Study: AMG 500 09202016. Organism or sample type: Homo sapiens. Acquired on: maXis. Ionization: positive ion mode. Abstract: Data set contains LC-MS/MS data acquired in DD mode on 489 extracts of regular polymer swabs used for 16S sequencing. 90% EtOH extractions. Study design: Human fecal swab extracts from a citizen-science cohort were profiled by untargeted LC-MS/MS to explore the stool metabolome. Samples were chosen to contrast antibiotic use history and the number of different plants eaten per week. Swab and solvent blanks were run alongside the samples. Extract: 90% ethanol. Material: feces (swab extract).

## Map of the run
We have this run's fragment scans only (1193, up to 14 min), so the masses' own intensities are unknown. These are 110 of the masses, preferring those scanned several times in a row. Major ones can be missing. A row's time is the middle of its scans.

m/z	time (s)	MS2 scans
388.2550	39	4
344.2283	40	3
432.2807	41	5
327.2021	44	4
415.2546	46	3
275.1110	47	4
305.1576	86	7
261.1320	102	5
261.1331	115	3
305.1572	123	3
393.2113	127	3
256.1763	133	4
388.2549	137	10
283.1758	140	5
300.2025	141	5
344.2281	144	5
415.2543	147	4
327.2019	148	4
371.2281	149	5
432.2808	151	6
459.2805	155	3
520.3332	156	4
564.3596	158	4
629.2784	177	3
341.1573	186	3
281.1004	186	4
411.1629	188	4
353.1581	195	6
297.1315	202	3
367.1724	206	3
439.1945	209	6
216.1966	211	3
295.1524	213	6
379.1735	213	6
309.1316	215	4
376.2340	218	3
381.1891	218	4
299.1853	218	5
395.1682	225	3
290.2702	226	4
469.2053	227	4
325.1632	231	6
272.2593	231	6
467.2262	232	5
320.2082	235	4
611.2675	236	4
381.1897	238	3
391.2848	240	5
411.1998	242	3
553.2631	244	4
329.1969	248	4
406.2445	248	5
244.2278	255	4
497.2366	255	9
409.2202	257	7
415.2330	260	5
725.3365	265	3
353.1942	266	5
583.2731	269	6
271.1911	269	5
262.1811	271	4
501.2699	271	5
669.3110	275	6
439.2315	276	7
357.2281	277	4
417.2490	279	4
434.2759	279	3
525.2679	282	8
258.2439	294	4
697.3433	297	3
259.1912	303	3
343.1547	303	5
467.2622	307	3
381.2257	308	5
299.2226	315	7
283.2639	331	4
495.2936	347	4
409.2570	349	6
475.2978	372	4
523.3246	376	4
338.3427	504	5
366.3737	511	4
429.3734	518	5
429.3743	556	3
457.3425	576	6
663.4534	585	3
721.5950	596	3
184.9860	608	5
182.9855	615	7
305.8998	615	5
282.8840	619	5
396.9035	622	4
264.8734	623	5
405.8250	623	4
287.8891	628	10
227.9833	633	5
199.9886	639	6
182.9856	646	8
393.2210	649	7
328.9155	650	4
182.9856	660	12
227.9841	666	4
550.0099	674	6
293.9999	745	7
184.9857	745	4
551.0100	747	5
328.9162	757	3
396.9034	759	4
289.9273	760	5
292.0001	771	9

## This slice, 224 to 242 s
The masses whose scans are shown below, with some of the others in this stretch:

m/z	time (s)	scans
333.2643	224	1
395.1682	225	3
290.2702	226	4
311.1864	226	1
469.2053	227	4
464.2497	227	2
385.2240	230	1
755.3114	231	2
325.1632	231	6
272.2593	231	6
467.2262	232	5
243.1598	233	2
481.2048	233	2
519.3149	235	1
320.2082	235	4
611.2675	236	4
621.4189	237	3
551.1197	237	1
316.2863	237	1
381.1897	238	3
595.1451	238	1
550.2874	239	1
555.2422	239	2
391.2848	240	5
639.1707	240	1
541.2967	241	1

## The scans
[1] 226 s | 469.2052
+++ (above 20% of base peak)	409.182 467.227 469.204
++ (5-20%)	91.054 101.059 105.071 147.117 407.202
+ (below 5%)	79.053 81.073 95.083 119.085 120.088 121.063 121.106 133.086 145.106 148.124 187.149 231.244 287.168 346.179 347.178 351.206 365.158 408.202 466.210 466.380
Ion formula probably C21H34NaO10+. Another ion of the same compound would help confirm this. Estimated probability 0.71.
Peak assignments:
- m/z 91.054 C7H7+
- m/z 101.059 C5H9O2+
- m/z 105.071 C8H9+
- m/z 119.085 C9H11+
- m/z 121.063 C6H10NaO+
- m/z 133.086 C6H13O3+
- m/z 147.117 C11H15+
- m/z 187.149 C14H19+
- m/z 407.202 C20H32NaO7+ loss of CH2O3
- m/z 409.182 C19H30NaO8+ loss of C2H4O2
- m/z 469.204 C21H34NaO10+ precursor

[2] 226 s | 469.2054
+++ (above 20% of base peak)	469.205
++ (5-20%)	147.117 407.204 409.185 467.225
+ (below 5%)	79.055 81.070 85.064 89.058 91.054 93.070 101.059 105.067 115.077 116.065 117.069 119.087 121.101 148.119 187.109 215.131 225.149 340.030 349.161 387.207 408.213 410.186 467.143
Ion formula probably C21H34NaO10+. Another ion of the same compound would help confirm this. Estimated probability 0.70.
Peak assignments:
- m/z 79.055 C6H7+
- m/z 81.070 C6H9+
- m/z 85.064 C5H9O+
- m/z 91.054 C7H7+
- m/z 93.070 C7H9+
- m/z 101.059 C5H9O2+
- m/z 117.069 C9H9+
- m/z 119.087 C9H11+
- m/z 121.101 C9H13+
- m/z 147.117 C11H15+
- m/z 225.149 C13H21O3+
- m/z 349.161 C17H26NaO6+ loss of C4H8O4
- m/z 407.204 C20H32NaO7+ loss of CH2O3
- m/z 408.213 C20H33NaO7+•
- m/z 409.185 C19H30NaO8+ loss of C2H4O2
- m/z 469.205 C21H34NaO10+ precursor

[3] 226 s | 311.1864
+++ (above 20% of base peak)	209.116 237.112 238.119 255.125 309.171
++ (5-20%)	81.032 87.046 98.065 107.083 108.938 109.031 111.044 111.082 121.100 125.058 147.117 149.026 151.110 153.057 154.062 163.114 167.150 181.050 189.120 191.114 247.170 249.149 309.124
Ion formula probably C17H27O5+. This scan alone may not settle the call. Estimated probability 0.71.
Peak assignments:
- m/z 111.044 C6H7O2+
- m/z 147.117 C11H15+ loss of C6H12O5
- m/z 181.050 C9H9O4+ loss of C8H18O
- m/z 209.116 C12H17O3+ loss of C5H10O2
- m/z 237.112 C13H17O4+ loss of C4H10O
- m/z 238.119 C13H18O4+•
- m/z 247.170 C16H23O2+ loss of CH2O2 + H2O
- m/z 249.149 C15H21O3+ loss of C2H6O2

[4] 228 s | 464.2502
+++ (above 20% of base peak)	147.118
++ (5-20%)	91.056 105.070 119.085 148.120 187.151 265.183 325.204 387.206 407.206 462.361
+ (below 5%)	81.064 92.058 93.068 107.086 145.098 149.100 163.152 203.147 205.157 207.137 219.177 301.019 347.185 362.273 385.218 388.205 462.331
C21H38NO10+; most likely C21H34O10 as [M+NH4]+. No structure assigned. This scan alone may not settle the call. Estimated probability 0.86.
Peak assignments:
- m/z 105.070 C8H9+
- m/z 107.086 C8H11+
- m/z 119.085 C9H11+
- m/z 147.118 C11H15+

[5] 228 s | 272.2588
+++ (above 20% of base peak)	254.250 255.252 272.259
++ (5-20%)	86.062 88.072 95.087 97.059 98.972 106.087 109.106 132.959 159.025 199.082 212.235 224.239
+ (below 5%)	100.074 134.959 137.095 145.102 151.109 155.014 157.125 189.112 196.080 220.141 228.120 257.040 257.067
C16H34NO2+; most likely C16H33NO2 as [M+H]+. No structure assigned. Estimated probability 0.83.
Peak assignments:
- m/z 106.087 C4H12NO2+ loss of C12H22
- m/z 224.239 C15H30N+ loss of CH4O2
- m/z 254.250 C16H32NO+ loss of H2O
- m/z 272.259 C16H34NO2+ precursor
Structure candidates for C16H33NO2 [M+H]+, most likely first:
- 3-dehydrohexadecasphinganine, CCCCCCCCCCCCCC(=O)C(N)CO (0.07)
- something else (0.93)

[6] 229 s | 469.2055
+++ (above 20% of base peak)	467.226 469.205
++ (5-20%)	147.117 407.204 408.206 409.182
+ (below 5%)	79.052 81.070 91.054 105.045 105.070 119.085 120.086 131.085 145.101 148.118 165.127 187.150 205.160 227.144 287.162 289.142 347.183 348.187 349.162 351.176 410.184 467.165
Comes out with scan 4, and the two masses fit one molecule, C21H34O10, as [M+NH4]+ there and [M+Na]+ here. That would make the ion C21H34NaO10+.

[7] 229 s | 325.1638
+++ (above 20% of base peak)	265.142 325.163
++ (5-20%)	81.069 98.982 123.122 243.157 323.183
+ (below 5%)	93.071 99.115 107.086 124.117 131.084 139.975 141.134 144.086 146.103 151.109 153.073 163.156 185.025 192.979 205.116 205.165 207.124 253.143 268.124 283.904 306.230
Ion formula probably C15H26NaO6+. This scan alone may not settle the call.

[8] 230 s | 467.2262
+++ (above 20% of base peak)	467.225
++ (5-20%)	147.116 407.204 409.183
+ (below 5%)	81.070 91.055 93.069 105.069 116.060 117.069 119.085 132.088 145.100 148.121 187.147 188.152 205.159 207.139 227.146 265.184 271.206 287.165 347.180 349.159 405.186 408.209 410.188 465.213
Ion formula probably C22H36NaO9+. This scan alone may not settle the call. Estimated probability 0.70.
Peak assignments:
- m/z 81.070 C6H9+
- m/z 91.055 C7H7+
- m/z 105.069 C8H9+
- m/z 117.069 C9H9+
- m/z 119.085 C9H11+
- m/z 145.100 C11H13+
- m/z 147.116 C11H15+
- m/z 205.159 C14H21O+
- m/z 207.139 C13H19O2+
- m/z 271.206 C19H27O+
- m/z 405.186 C20H30NaO7+ loss of C2H6O2
- m/z 407.204 C20H32NaO7+ loss of C2H4O2
- m/z 409.183 C19H30NaO8+ loss of C3H6O
- m/z 467.225 C22H36NaO9+ precursor

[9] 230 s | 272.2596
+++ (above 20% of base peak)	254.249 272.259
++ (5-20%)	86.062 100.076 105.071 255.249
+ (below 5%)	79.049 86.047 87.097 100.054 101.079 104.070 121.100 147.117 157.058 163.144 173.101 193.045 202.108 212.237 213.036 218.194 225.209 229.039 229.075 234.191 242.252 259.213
Ion formula C16H34NO2+; adduct and structure open. This scan alone may not settle the call. Estimated probability 0.93.
Peak assignments:
- m/z 100.076 C5H10NO+ loss of C11H24O
- m/z 105.071 C8H9+
- m/z 212.237 C14H30N+ loss of C2H4O2
- m/z 254.249 C16H32NO+ loss of H2O
- m/z 272.259 C16H34NO2+ precursor

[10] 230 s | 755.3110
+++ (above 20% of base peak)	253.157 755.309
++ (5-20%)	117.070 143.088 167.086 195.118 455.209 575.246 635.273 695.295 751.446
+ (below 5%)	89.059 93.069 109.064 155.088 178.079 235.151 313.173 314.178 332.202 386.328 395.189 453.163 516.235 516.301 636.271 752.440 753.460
Precursor loses C6H12O6 to 575.246. Small ions: 117.070 C9H9+, 89.059 C4H9O2+.

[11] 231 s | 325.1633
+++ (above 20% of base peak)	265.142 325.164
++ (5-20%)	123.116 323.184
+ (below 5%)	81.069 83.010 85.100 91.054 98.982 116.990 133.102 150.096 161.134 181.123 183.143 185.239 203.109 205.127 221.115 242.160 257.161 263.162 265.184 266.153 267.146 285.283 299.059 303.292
Ion formula probably C15H26NaO6+. This scan alone may not settle the call. Estimated probability 0.79.
Peak assignments:
- m/z 81.069 C6H9+
- m/z 91.054 C7H7+
- m/z 123.116 C9H15+
- m/z 221.115 C11H18NaO3+ loss of C4H8O3
- m/z 263.162 C14H24NaO3+ loss of CH2O3
- m/z 265.142 C13H22NaO4+ loss of C2H4O2
- m/z 325.164 C15H26NaO6+ precursor

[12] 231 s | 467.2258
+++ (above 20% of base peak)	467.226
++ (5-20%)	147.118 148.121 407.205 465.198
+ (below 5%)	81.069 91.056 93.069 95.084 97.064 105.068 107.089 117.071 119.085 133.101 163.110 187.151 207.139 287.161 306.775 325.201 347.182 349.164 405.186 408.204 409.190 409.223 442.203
Ion formula probably C22H36NaO9+. This scan alone may not settle the call.

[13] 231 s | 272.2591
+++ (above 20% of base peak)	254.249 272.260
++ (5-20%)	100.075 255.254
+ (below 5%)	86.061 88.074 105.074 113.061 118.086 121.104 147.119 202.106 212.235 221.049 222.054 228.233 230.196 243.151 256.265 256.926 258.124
C16H34NO2+; most likely C16H33NO2 as [M+H]+. No structure assigned. Estimated probability 0.80.
Peak assignments:
- m/z 86.061 C4H8NO+ loss of C12H26O
- m/z 100.075 C5H10NO+ loss of C11H24O
- m/z 254.249 C16H32NO+ loss of H2O
- m/z 272.260 C16H34NO2+ precursor
Structure candidates for C16H33NO2 [M+H]+, most likely first:
- CCCCCCCCCCCCN1CCOC(O)C1 (in silico) (0.11)
- something else (0.89)

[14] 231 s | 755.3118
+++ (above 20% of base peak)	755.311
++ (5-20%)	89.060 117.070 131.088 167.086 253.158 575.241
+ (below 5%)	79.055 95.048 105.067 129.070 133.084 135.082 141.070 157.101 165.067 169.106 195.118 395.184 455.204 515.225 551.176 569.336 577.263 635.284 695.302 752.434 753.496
Small ions: 157.101 C12H13+, 141.070 C11H9+, 129.070 C10H9+, 117.070 C9H9+, 89.060 C4H9O2+, 79.055 C6H7+.

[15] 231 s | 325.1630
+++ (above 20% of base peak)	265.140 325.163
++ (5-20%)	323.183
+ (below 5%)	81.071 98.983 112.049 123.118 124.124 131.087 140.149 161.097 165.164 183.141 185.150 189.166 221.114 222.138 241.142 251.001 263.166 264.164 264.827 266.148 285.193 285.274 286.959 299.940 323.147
Ion formula probably C15H26NaO6+. This scan alone may not settle the call. Estimated probability 0.79.
Peak assignments:
- m/z 81.071 C6H9+
- m/z 165.164 C12H21+ loss of C3H5NaO6
- m/z 221.114 C11H18NaO3+ loss of C4H8O3
- m/z 265.140 C13H22NaO4+ loss of C2H4O2
- m/z 325.163 C15H26NaO6+ precursor

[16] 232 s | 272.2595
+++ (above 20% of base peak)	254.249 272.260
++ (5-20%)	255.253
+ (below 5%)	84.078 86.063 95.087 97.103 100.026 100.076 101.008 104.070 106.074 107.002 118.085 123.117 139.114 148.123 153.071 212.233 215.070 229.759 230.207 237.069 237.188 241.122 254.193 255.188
Ion formula probably C16H34NO2+. This scan alone may not settle the call. Estimated probability 0.88.
Peak assignments:
- m/z 254.249 C16H32NO+ loss of H2O
- m/z 272.260 C16H34NO2+ precursor

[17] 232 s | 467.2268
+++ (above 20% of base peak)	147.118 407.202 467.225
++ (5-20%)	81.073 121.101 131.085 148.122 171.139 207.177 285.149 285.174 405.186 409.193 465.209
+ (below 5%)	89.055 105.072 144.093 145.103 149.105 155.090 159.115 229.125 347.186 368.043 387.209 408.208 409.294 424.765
Ion formula probably C22H36NaO9+. This scan alone may not settle the call.

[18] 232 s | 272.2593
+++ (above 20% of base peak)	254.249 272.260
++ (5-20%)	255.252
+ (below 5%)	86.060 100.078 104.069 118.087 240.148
C16H34NO2+; most likely C16H33NO2 as [M+H]+. No structure assigned. Estimated probability 0.81.
Peak assignments:
- m/z 254.249 C16H32NO+ loss of H2O
- m/z 272.260 C16H34NO2+ precursor
Structure candidates for C16H33NO2 [M+H]+, most likely first:
- CCCCCCCCCCCCN1CCOC(O)C1 (in silico) (0.11)
- something else (0.89)

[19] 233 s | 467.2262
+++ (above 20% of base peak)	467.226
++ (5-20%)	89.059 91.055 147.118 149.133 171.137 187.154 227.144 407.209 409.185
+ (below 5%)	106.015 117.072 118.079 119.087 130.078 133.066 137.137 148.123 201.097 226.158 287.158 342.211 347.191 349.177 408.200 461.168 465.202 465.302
Ion formula probably C22H36NaO9+. This scan alone may not settle the call.

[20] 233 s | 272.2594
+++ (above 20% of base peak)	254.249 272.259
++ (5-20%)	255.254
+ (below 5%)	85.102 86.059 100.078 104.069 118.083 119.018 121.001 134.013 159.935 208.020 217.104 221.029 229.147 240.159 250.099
Ion formula C16H34NO2+; adduct and structure open. This scan alone may not settle the call. Estimated probability 0.93.
Peak assignments:
- m/z 254.249 C16H32NO+ loss of H2O
- m/z 272.259 C16H34NO2+ precursor

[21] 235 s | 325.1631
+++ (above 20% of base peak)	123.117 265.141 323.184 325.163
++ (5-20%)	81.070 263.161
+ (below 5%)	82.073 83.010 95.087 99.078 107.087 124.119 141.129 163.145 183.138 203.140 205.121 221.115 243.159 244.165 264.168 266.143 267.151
C15H26NaO6+; most likely C15H26O6 as [M+Na]+. No structure assigned. Estimated probability 0.99.
Peak assignments:
- m/z 81.070 C6H9+
- m/z 83.010 C2H4NaO2+
- m/z 123.117 C9H15+
- m/z 183.138 C11H19O2+ loss of C4H7NaO4
- m/z 205.121 C11H18NaO2+ loss of C4H8O4
- m/z 243.159 C13H23O4+ loss of C2H3NaO2
- m/z 263.161 C14H24NaO3+ loss of CH2O3
- m/z 265.141 C13H22NaO4+ loss of C2H4O2
- m/z 325.163 C15H26NaO6+ precursor
Structure candidates for C15H26O6 [M+Na]+, most likely first:
- 2,2-bis(acetyloxymethyl)heptyl acetate, CCCCCC(COC(C)=O)(COC(C)=O)COC(C)=O (0.08)
- (3,6-diacetyloxy-2,4-dimethylheptyl) acetate, CC(=O)OCC(C)C(OC(C)=O)C(C)CC(C)OC(C)=O (0.08)
- something else (0.84)

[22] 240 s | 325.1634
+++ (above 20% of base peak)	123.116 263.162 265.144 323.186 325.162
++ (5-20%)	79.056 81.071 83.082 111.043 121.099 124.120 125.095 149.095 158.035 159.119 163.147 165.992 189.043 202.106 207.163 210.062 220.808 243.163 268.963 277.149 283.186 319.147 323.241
Ion formula probably C15H26NaO6+. This scan alone may not settle the call.

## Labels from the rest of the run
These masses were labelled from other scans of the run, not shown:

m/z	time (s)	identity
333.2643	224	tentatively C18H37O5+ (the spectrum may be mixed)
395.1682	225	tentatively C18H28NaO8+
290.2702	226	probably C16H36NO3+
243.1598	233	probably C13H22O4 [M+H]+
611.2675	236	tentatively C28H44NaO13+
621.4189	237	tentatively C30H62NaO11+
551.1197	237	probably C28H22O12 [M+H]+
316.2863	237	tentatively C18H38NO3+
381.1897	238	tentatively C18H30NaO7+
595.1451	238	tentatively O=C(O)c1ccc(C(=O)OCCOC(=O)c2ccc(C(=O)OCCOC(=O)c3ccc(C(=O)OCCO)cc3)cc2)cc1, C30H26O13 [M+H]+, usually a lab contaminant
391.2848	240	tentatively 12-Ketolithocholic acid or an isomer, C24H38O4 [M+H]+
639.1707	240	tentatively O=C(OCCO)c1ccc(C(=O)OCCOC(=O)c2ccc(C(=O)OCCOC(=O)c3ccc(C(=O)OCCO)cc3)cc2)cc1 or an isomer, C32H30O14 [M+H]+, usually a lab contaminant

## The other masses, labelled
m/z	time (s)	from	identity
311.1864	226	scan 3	tentatively C17H27O5+
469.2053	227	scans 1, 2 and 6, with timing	probably [M+Na]+ of the molecule that gives 464.2497 (C21H34O10)
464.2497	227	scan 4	probably C21H34O10 [M+NH4]+
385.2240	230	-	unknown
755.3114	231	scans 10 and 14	unknown
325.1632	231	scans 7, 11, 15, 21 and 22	probably C15H26O6 [M+Na]+
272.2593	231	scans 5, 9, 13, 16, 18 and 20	probably C16H33NO2 [M+H]+
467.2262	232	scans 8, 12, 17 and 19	tentatively C22H36NaO9+
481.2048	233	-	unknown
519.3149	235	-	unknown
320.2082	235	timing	probably [M+NH4]+ of the molecule that gives 325.1632 (C15H26O6)
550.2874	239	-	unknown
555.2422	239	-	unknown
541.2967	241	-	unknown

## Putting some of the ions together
- At 227 s, 2 masses probably come from one molecule, C21H34O10: 464.2497 [M+NH4]+ and 469.2053 [M+Na]+.
- At 231 s, 2 masses probably come from one molecule, C15H26O6: 325.1632 [M+Na]+ and 320.2082 [M+NH4]+.